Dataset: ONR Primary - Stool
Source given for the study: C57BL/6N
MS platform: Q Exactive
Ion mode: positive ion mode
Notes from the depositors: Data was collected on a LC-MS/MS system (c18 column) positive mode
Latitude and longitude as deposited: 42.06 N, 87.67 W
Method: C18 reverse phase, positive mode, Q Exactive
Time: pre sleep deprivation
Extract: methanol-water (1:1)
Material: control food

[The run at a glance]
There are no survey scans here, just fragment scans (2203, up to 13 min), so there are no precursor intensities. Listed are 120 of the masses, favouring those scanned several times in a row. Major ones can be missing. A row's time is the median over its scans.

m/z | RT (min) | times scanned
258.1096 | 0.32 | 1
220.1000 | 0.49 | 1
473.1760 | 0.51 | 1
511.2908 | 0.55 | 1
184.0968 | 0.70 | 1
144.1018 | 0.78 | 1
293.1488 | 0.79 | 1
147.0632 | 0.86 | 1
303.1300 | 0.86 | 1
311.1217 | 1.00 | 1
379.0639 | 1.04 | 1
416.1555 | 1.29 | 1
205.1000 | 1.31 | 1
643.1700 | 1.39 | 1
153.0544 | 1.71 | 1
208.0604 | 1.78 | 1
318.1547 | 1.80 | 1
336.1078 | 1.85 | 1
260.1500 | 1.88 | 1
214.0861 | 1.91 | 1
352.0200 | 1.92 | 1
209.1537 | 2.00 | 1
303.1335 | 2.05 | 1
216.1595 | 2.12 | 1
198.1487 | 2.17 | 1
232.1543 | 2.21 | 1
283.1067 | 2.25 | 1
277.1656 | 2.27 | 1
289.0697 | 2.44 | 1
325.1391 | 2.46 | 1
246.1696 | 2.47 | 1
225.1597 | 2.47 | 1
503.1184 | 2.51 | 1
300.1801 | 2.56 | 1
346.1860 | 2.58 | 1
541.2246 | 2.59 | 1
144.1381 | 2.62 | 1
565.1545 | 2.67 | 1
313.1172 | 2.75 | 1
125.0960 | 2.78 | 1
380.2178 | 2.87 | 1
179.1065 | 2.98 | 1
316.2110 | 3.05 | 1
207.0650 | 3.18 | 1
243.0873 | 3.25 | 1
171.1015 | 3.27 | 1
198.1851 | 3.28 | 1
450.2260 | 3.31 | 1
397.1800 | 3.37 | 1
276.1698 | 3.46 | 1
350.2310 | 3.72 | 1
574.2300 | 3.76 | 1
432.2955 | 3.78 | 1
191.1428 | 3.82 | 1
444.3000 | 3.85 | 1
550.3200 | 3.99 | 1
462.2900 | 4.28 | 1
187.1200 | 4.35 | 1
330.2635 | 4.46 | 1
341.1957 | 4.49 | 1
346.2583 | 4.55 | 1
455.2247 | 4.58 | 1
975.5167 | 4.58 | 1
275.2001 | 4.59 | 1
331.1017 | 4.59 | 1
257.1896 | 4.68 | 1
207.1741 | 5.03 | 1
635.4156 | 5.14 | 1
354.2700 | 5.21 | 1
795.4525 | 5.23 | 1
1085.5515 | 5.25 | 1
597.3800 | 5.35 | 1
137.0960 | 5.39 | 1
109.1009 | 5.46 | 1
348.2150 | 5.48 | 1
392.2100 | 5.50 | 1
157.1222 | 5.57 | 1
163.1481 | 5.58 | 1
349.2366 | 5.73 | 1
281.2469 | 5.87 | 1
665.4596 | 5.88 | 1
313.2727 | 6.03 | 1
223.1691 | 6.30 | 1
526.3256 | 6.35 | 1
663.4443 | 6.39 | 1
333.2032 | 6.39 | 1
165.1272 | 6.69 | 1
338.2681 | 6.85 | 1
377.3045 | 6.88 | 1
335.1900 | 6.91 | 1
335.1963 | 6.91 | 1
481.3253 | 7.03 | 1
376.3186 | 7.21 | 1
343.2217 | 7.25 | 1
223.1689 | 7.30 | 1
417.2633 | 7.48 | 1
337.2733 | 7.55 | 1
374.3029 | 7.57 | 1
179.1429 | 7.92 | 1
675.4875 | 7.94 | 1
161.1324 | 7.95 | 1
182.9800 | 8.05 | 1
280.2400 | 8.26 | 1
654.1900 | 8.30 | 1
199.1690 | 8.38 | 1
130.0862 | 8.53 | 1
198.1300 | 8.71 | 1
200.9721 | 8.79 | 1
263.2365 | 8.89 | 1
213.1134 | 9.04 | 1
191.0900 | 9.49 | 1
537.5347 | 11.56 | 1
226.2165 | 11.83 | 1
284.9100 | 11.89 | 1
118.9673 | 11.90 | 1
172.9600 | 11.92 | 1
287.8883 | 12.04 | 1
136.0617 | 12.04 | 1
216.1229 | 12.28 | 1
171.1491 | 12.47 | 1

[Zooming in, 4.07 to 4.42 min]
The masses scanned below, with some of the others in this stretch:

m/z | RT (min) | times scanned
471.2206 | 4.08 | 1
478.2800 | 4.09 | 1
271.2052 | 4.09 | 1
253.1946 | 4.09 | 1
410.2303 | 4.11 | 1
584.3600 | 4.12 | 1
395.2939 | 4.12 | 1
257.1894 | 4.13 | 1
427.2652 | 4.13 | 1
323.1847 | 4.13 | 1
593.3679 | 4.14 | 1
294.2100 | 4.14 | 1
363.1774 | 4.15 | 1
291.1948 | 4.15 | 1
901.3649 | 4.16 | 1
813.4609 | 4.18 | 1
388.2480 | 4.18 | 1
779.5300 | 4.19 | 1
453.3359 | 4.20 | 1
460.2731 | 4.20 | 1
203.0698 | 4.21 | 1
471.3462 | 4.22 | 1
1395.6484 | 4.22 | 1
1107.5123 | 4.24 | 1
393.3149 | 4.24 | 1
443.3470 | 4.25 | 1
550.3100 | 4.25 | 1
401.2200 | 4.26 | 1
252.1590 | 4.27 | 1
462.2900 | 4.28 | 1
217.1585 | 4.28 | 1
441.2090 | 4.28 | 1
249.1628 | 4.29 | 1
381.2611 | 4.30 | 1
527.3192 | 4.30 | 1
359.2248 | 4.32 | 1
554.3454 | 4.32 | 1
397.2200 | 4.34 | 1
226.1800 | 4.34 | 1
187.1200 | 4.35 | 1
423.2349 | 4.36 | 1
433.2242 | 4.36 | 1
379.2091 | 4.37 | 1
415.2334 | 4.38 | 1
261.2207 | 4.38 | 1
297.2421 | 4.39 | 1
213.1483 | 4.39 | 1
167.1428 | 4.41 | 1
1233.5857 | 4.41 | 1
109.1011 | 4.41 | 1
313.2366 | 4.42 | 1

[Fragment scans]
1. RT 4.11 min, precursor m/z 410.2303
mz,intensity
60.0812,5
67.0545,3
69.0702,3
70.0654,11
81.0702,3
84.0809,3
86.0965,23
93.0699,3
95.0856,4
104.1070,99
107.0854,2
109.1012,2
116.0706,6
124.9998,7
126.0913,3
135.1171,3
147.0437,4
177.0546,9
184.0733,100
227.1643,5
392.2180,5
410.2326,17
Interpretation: lysophosphatidylcholine; LPC 10:1; C18H36NO7P; [M+H]+.
Assigned peaks:
- 60.0812 C3H10N+
- 70.0654 C4H8N+
- 86.0965 C5H12N+
- 95.0856 C7H11+
- 104.1070 C5H14NO+
- 116.0706 C5H10NO2+
- 124.9998 C2H6O4P+
- 147.0437 C9H7O2+
- 177.0546 C10H9O3+
- 184.0733 C5H15NO4P+
- 227.1643 C13H23O3+
- 392.2180 C18H35NO6P+ loss of H2O
- 410.2326 precursor

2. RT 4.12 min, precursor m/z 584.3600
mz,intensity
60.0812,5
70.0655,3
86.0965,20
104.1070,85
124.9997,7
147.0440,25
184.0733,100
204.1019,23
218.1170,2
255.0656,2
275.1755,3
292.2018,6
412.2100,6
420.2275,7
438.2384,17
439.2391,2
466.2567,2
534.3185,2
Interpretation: Low-mass fragments fit 104.1070 C5H14NO+, 86.0965 C5H12N+, 60.0812 C3H10N+. Possible markers: 104.1070 (choline). Formula: undetermined. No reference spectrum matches.

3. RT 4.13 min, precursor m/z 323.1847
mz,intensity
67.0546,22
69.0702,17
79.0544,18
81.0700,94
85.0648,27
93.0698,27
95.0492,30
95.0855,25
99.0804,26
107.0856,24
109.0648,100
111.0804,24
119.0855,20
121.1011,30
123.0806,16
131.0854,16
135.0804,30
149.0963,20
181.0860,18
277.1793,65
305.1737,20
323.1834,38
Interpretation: Composition C18H27O5+; not identified further. Estimated probability 0.98.
Assigned peaks:
- 67.0546 C5H7+
- 69.0702 C5H9+
- 79.0544 C6H7+
- 81.0700 C6H9+
- 85.0648 C5H9O+
- 93.0698 C7H9+
- 95.0492 C6H7O+
- 95.0855 C7H11+
- 99.0804 C6H11O+
- 107.0856 C8H11+
- 109.0648 C7H9O+
- 111.0804 C7H11O+
- 119.0855 C9H11+
- 121.1011 C9H13+
- 123.0806 C8H11O+
- 131.0854 C10H11+
- 135.0804 C9H11O+
- 149.0963 C10H13O+
- 181.0860 C10H13O3+
- 277.1793 C17H25O3+ loss of CH2O2
- 305.1737 C18H25O4+ loss of H2O
- 323.1834 precursor

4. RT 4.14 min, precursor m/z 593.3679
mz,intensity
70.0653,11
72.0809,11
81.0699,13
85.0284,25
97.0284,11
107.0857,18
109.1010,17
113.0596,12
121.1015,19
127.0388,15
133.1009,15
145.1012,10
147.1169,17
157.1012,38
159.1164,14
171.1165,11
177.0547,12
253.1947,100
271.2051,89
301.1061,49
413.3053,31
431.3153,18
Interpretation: Level 4: C33H53O9+.
Assigned peaks:
- 81.0699 C6H9+
- 85.0284 C4H5O2+
- 97.0284 C5H5O2+
- 107.0857 C8H11+
- 109.1010 C8H13+
- 113.0596 C6H9O2+
- 121.1015 C9H13+
- 127.0388 C6H7O3+
- 133.1009 C10H13+
- 145.1012 C11H13+
- 147.1169 C11H15+
- 157.1012 C12H13+
- 159.1164 C12H15+
- 171.1165 C13H15+
- 177.0547 C10H9O3+
- 253.1947 C19H25+
- 271.2051 C19H27O+
- 301.1061 C17H17O5+
- 413.3053 C27H41O3+
- 431.3153 C27H43O4+

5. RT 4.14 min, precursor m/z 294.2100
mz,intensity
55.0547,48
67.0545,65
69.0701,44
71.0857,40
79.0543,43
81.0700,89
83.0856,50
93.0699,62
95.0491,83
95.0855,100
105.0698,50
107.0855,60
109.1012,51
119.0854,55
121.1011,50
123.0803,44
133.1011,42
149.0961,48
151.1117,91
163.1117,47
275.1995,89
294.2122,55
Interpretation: Low-mass fragments fit 93.0699 C7H9+, 83.0856 C6H11+, 81.0700 C6H9+, 79.0543 C6H7+, 71.0857 C5H11+, 69.0701 C5H9+, 67.0545 C5H7+, 55.0547 C4H7+. Formula: undetermined. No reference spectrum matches.

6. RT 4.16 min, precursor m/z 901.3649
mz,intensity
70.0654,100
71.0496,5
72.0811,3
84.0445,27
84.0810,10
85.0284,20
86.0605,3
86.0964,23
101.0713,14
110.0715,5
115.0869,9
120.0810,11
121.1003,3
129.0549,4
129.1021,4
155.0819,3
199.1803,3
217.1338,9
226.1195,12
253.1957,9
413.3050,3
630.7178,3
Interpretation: Low-mass fragments fit 120.0810 C8H10N+, 115.0869 C5H11N2O+, 101.0713 C4H9N2O+, 86.0964 C5H12N+, 85.0284 C4H5O2+, 84.0810 C5H10N+, 84.0445 C4H6NO+, 70.0654 C4H8N+. Possible markers: 86.0964 (leucine or isoleucine immonium), 84.0445 (glutamate or glutamine fragment), 70.0654 (proline immonium). Formula: undetermined. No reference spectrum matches.

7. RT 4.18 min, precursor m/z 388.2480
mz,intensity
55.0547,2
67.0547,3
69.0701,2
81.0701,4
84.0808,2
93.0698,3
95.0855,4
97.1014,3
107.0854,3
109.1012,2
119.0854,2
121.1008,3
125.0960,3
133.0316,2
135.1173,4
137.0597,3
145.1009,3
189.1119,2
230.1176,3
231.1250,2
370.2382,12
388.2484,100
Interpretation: Composition C23H34NO4+; not identified further. Estimated probability 0.99.
Assigned peaks:
- 55.0547 C4H7+
- 67.0547 C5H7+
- 69.0701 C5H9+
- 81.0701 C6H9+
- 84.0808 C5H10N+
- 93.0698 C7H9+
- 95.0855 C7H11+
- 97.1014 C7H13+
- 107.0854 C8H11+
- 109.1012 C8H13+
- 119.0854 C9H11+
- 121.1008 C9H13+
- 125.0960 C8H13O+
- 135.1173 C10H15+
- 137.0597 C8H9O2+
- 145.1009 C11H13+
- 189.1119 C9H17O4+
- 230.1176 C14H16NO2+
- 231.1250 C14H17NO2+•
- 370.2382 C23H32NO3+ loss of H2O
- 388.2484 precursor

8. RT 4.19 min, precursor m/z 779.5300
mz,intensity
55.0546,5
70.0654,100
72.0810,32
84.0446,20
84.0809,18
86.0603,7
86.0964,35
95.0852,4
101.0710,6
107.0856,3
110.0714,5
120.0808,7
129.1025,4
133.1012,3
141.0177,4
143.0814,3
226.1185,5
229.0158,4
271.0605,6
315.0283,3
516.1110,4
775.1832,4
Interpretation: Low-mass fragments fit 120.0808 C8H10N+, 110.0714 C5H8N3+, 101.0710 C4H9N2O+, 86.0964 C5H12N+, 86.0603 C4H8NO+, 84.0809 C5H10N+, 84.0446 C4H6NO+, 72.0810 C4H10N+, 70.0654 C4H8N+. Possible markers: 86.0964 (leucine or isoleucine immonium), 84.0809 (lysine or pipecolate immonium), 84.0446 (glutamate or glutamine fragment). Formula: undetermined. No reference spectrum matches.

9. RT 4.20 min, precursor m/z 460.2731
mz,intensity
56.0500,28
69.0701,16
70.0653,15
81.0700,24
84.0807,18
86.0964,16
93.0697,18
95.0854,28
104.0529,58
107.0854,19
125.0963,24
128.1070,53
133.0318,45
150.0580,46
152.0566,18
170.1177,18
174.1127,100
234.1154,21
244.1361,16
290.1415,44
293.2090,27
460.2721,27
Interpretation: Low-mass fragments fit 174.1127 C8H16NO3+, 170.1177 C9H16NO2+, 128.1070 C7H14NO+, 125.0963 C8H13O+, 107.0854 C8H11+, 95.0854 C7H11+, 93.0697 C7H9+, 86.0964 C5H12N+, 84.0807 C5H10N+, 81.0700 C6H9+, 70.0653 C4H8N+, 69.0701 C5H9+, 56.0500 C3H6N+. Possible markers: 86.0964 (leucine or isoleucine immonium), 84.0807 (lysine or pipecolate immonium), 70.0653 (proline immonium). Candidate ion formulas, none certain: C23H42NO6S+, score 0.33. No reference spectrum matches.

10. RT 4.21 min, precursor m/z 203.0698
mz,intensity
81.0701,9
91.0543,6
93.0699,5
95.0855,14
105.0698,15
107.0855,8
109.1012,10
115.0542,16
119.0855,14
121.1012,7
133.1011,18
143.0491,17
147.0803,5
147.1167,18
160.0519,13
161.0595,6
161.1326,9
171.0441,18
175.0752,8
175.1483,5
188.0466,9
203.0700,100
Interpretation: Composition C12H11O3+; not identified further. Estimated probability 1.00.
Possible structures for C12H12O4 [M+H-H2O]+ (probability):
- Feruperic acid, COc1cc(C=CC=CC(=O)O)ccc1O 0.10
- Niveoglaucin A, COc1c(O)cccc1C=CC=CC(=O)O 0.07
- other 0.83
Assigned peaks:
- 91.0543 C7H7+
- 105.0698 C8H9+ loss of C4H2O3
- 115.0542 C9H7+ loss of C3H4O3
- 119.0855 C9H11+ loss of C3O3
- 143.0491 C10H7O+ loss of C2H4O2
- 147.0803 C10H11O+ loss of C2O2
- 160.0519 C10H8O2+•
- 161.0595 C10H9O2+ loss of C2H2O
- 171.0441 C11H7O2+ loss of CH4O
- 175.0752 C11H11O2+ loss of CO
- 188.0466 C11H8O3+•
- 203.0700 precursor

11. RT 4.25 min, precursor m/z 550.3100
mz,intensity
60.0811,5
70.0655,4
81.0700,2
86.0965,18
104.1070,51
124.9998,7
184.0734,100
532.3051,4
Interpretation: Composition C26H49NO9P+; not identified further. Estimated probability 0.93. Likely class: Glycerophospholipids.
Assigned peaks:
- 60.0811 C3H10N+
- 86.0965 C5H12N+
- 104.1070 C5H14NO+
- 124.9998 C2H6O4P+
- 184.0734 C5H15NO4P+

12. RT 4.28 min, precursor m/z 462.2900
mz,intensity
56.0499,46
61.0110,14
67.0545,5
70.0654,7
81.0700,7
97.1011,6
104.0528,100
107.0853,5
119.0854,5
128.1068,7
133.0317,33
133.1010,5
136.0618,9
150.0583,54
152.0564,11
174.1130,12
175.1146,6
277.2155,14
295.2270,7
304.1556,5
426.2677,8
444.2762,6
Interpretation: Ion formula probably C23H44NO6S+. Estimated probability 0.72.
Assigned peaks:
- 56.0499 C3H6N+
- 61.0110 C2H5S+
- 67.0545 C5H7+
- 70.0654 C4H8N+
- 81.0700 C6H9+
- 97.1011 C7H13+
- 104.0528 C4H10NS+
- 107.0853 C8H11+
- 119.0854 C9H11+
- 128.1068 C7H14NO+
- 133.0317 C5H9O2S+
- 133.1010 C10H13+
- 150.0583 C5H12NO2S+
- 174.1130 C8H16NO3+
- 175.1146 C9H19OS+
- 277.2155 C18H29O2+
- 295.2270 C18H31O3+
- 426.2677 C23H40NO4S+ loss of 2 H2O
- 444.2762 C23H42NO5S+ loss of H2O

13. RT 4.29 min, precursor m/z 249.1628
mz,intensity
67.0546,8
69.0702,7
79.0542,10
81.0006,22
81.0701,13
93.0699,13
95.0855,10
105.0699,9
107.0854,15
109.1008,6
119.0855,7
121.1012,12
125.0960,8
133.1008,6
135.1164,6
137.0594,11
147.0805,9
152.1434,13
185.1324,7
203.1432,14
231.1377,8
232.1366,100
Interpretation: C11H25N2O2S+; most likely C11H21NO2S as [M+NH4]+. No structure assigned. Estimated probability 0.89. Likely class: Sulfonyls. This scan alone may not settle the call.
Possible structures for C11H21NO2S [M+NH4]+ (probability):
- Rorifone, CS(=O)(=O)CCCCCCCCCC#N 0.40
- other 0.60
Assigned peaks:
- 67.0546 C5H7+
- 69.0702 C5H9+
- 79.0542 C6H7+
- 81.0006 CH5O2S+
- 81.0701 C6H9+
- 93.0699 C7H9+
- 95.0855 C7H11+
- 105.0699 C8H9+
- 107.0854 C8H11+
- 109.1008 C8H13+
- 119.0855 C9H11+
- 121.1012 C9H13+
- 125.0960 C8H13O+
- 133.1008 C10H13+
- 135.1164 C10H15+
- 152.1434 C10H18N+
- 232.1366 C11H22NO2S+ loss of NH3

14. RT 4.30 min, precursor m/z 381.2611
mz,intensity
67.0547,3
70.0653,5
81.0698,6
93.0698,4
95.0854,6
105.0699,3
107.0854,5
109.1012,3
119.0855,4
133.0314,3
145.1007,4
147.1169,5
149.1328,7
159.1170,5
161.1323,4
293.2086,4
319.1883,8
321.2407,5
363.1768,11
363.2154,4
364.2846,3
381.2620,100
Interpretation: Mass differences fit C2H4O2 to 321.2407. Low-mass fragments fit 161.1323 C12H17+, 159.1170 C12H15+, 149.1328 C11H17+, 147.1169 C11H15+, 145.1007 C11H13+, 119.0855 C9H11+, 109.1012 C8H13+, 107.0854 C8H11+, 105.0699 C8H9+, 95.0854 C7H11+, 93.0698 C7H9+, 81.0698 C6H9+, 70.0653 C4H8N+, 67.0547 C5H7+. Possible markers: 70.0653 (proline immonium). Formula: undetermined. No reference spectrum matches.

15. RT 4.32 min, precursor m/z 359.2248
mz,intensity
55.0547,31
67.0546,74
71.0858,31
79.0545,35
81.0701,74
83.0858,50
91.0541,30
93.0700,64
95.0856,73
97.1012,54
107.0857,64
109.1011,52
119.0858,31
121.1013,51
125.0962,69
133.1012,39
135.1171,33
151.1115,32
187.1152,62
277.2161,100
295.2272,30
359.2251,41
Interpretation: Low-mass fragments fit 151.1115 C10H15O+, 135.1171 C10H15+, 133.1012 C10H13+, 125.0962 C8H13O+, 121.1013 C9H13+, 119.0858 C9H11+, 109.1011 C8H13+, 107.0857 C8H11+, 97.1012 C7H13+, 95.0856 C7H11+, 93.0700 C7H9+, 91.0541 C7H7+, 83.0858 C6H11+, 81.0701 C6H9+, 79.0545 C6H7+, 71.0858 C5H11+, 67.0546 C5H7+, 55.0547 C4H7+. Possible markers: 91.0541 (benzyl or tropylium). Formula: undetermined. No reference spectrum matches.

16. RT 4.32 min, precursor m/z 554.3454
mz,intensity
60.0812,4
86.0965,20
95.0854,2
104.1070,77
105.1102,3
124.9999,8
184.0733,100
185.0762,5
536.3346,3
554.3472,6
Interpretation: Tentatively the lipid PC 18:0;O (C26H52NO9P, [M+H]+). Estimated probability 0.93.
Assigned peaks:
- 60.0812 C3H10N+
- 86.0965 C5H12N+
- 104.1070 C5H14NO+
- 124.9999 C2H6O4P+
- 184.0733 C5H15NO4P+
- 554.3472 precursor

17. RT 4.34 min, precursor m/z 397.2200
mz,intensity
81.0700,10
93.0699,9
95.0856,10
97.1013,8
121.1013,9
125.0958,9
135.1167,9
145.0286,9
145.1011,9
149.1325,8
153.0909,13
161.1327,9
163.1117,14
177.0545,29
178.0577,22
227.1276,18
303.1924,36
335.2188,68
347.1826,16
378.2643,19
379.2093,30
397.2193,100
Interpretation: Mass differences fit H2O to 379.2093. Low-mass fragments fit 163.1117 C11H15O+, 161.1327 C12H17+, 149.1325 C11H17+, 145.1011 C11H13+, 135.1167 C10H15+, 125.0958 C8H13O+, 121.1013 C9H13+, 97.1013 C7H13+, 95.0856 C7H11+, 93.0699 C7H9+, 81.0700 C6H9+. Candidate ion formulas, none certain: C19H34NaO7+, score 0.41. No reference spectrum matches.

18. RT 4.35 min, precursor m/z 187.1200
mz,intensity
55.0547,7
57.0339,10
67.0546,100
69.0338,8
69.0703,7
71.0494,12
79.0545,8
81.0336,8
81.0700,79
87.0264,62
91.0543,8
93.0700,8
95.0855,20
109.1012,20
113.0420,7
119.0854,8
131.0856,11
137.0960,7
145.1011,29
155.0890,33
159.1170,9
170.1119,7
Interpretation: Low-mass fragments fit 119.0854 C9H11+, 109.1012 C8H13+, 95.0855 C7H11+, 93.0700 C7H9+, 91.0543 C7H7+, 81.0700 C6H9+, 79.0545 C6H7+, 69.0703 C5H9+, 67.0546 C5H7+, 55.0547 C4H7+. Formula: undetermined. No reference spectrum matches.

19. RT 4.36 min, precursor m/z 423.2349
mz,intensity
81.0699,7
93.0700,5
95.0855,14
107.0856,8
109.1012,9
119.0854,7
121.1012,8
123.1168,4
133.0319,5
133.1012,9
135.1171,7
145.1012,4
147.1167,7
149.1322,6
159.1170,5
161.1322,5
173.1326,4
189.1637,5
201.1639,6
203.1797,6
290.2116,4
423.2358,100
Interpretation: Low-mass fragments fit 173.1326 C13H17+, 161.1322 C12H17+, 159.1170 C12H15+, 149.1322 C11H17+, 147.1167 C11H15+, 145.1012 C11H13+, 135.1171 C10H15+, 133.1012 C10H13+, 123.1168 C9H15+, 121.1012 C9H13+, 119.0854 C9H11+, 109.1012 C8H13+, 107.0856 C8H11+, 95.0855 C7H11+, 93.0700 C7H9+, 81.0699 C6H9+. Formula: undetermined. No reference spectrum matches.

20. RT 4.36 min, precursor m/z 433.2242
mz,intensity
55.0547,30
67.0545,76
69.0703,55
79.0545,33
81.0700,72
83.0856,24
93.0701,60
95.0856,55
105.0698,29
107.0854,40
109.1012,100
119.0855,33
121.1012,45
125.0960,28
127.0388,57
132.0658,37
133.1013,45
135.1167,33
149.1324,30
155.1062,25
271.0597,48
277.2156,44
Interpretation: Low-mass fragments fit 155.1062 C9H15O2+, 149.1324 C11H17+, 135.1167 C10H15+, 133.1013 C10H13+, 132.0658 C5H10NO3+, 127.0388 C6H7O3+, 125.0960 C8H13O+, 121.1012 C9H13+, 119.0855 C9H11+, 109.1012 C8H13+, 107.0854 C8H11+, 105.0698 C8H9+, 95.0856 C7H11+, 93.0701 C7H9+, 83.0856 C6H11+, 81.0700 C6H9+, 79.0545 C6H7+, 69.0703 C5H9+, 67.0545 C5H7+, 55.0547 C4H7+. Candidate ion formulas, none certain: C24H34ClN2O3+, score 0.13. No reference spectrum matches.

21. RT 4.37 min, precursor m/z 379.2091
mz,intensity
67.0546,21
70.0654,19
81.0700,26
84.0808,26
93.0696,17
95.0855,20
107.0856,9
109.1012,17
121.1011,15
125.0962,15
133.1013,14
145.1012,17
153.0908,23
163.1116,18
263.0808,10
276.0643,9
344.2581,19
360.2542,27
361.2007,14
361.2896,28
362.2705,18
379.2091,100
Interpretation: Low-mass fragments fit 163.1116 C11H15O+, 145.1012 C11H13+, 133.1013 C10H13+, 125.0962 C8H13O+, 121.1011 C9H13+, 109.1012 C8H13+, 107.0856 C8H11+, 95.0855 C7H11+, 93.0696 C7H9+, 84.0808 C5H10N+, 81.0700 C6H9+, 70.0654 C4H8N+, 67.0546 C5H7+. Possible markers: 84.0808 (lysine or pipecolate immonium), 70.0654 (proline immonium). Formula: undetermined. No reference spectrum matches.

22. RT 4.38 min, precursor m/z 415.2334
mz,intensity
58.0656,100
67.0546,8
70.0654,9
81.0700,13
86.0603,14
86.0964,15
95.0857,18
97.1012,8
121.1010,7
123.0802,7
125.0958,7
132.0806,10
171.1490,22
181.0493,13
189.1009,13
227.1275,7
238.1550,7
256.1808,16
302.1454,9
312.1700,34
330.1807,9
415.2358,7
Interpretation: Tentatively Tentoxin, CC(C)CC1NC(=O)C(C)N(C)C(=O)CNC(=O)C(=Cc2ccccc2)N(C)C1=O or a related isomer (C22H30N4O4, [M+H]+). Estimated probability 0.59.
Assigned peaks:
- 58.0656 C3H8N+
- 67.0546 C5H7+
- 70.0654 C4H8N+
- 81.0700 C6H9+
- 86.0603 C4H8NO+
- 86.0964 C5H12N+
- 95.0857 C7H11+
- 97.1012 C7H13+
- 121.1010 C9H13+
- 123.0802 C8H11O+
- 125.0958 C8H13O+
- 132.0806 C9H10N+
- 171.1490 C9H19N2O+
- 181.0493 C9H9O4+
- 227.1275 C12H19O4+
- 238.1550 C12H20N3O2+
- 256.1808 C16H22N3+
- 312.1700 C18H22N3O2+
- 330.1807 C18H24N3O3+ loss of C4H7NO
- 415.2358 precursor

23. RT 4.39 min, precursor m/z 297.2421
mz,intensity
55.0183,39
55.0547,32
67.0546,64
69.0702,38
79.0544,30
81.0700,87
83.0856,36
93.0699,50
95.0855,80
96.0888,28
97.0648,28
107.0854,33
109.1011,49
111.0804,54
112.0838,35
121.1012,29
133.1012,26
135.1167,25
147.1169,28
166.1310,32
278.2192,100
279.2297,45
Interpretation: Composition C18H33O3+; not identified further. Estimated probability 1.00.
Assigned peaks:
- 55.0183 C3H3O+
- 55.0547 C4H7+
- 67.0546 C5H7+
- 69.0702 C5H9+
- 79.0544 C6H7+
- 81.0700 C6H9+
- 83.0856 C6H11+
- 93.0699 C7H9+
- 95.0855 C7H11+
- 97.0648 C6H9O+
- 107.0854 C8H11+
- 109.1011 C8H13+
- 111.0804 C7H11O+
- 121.1012 C9H13+
- 133.1012 C10H13+
- 135.1167 C10H15+
- 147.1169 C11H15+

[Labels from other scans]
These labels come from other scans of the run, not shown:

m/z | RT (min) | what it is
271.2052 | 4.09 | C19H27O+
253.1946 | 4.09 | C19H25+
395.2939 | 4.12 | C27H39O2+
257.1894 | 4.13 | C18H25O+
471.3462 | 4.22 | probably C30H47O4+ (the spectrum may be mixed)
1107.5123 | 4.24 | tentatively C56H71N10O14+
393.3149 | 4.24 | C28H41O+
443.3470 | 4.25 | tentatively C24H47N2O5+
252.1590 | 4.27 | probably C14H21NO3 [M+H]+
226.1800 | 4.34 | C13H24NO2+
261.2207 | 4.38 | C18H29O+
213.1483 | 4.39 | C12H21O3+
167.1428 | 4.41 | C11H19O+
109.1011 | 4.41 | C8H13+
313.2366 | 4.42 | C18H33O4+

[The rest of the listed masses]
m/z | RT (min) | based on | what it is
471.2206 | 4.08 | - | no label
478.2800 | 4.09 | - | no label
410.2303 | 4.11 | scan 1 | LPC 10:1, C18H36NO7P [M+H]+
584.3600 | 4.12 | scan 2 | no label
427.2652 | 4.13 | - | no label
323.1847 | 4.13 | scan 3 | C18H27O5+
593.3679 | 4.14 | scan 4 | C33H53O9+
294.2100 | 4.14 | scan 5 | no label
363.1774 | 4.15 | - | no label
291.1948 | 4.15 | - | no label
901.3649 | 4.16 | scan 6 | no label
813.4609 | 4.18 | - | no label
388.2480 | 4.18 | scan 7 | C23H34NO4+
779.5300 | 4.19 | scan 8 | no label
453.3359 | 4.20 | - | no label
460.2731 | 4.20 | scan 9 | no label
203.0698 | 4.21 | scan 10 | C12H11O3+
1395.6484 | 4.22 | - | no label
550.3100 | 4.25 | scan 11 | C26H49NO9P+
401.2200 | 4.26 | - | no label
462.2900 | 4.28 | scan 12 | tentatively C23H44NO6S+
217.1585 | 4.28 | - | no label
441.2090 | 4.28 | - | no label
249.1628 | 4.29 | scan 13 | probably C11H21NO2S [M+NH4]+
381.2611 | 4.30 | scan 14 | no label
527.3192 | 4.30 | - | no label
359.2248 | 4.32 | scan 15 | no label
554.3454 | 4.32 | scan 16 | tentatively PC 18:0;O, C26H52NO9P [M+H]+
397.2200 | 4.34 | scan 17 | no label
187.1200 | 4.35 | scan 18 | no label
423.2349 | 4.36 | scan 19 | no label
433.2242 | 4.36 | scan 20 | no label
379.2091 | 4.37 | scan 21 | no label
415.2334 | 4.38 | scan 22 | tentatively Tentoxin or an isomer, C22H30N4O4 [M+H]+
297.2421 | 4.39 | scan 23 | C18H33O3+
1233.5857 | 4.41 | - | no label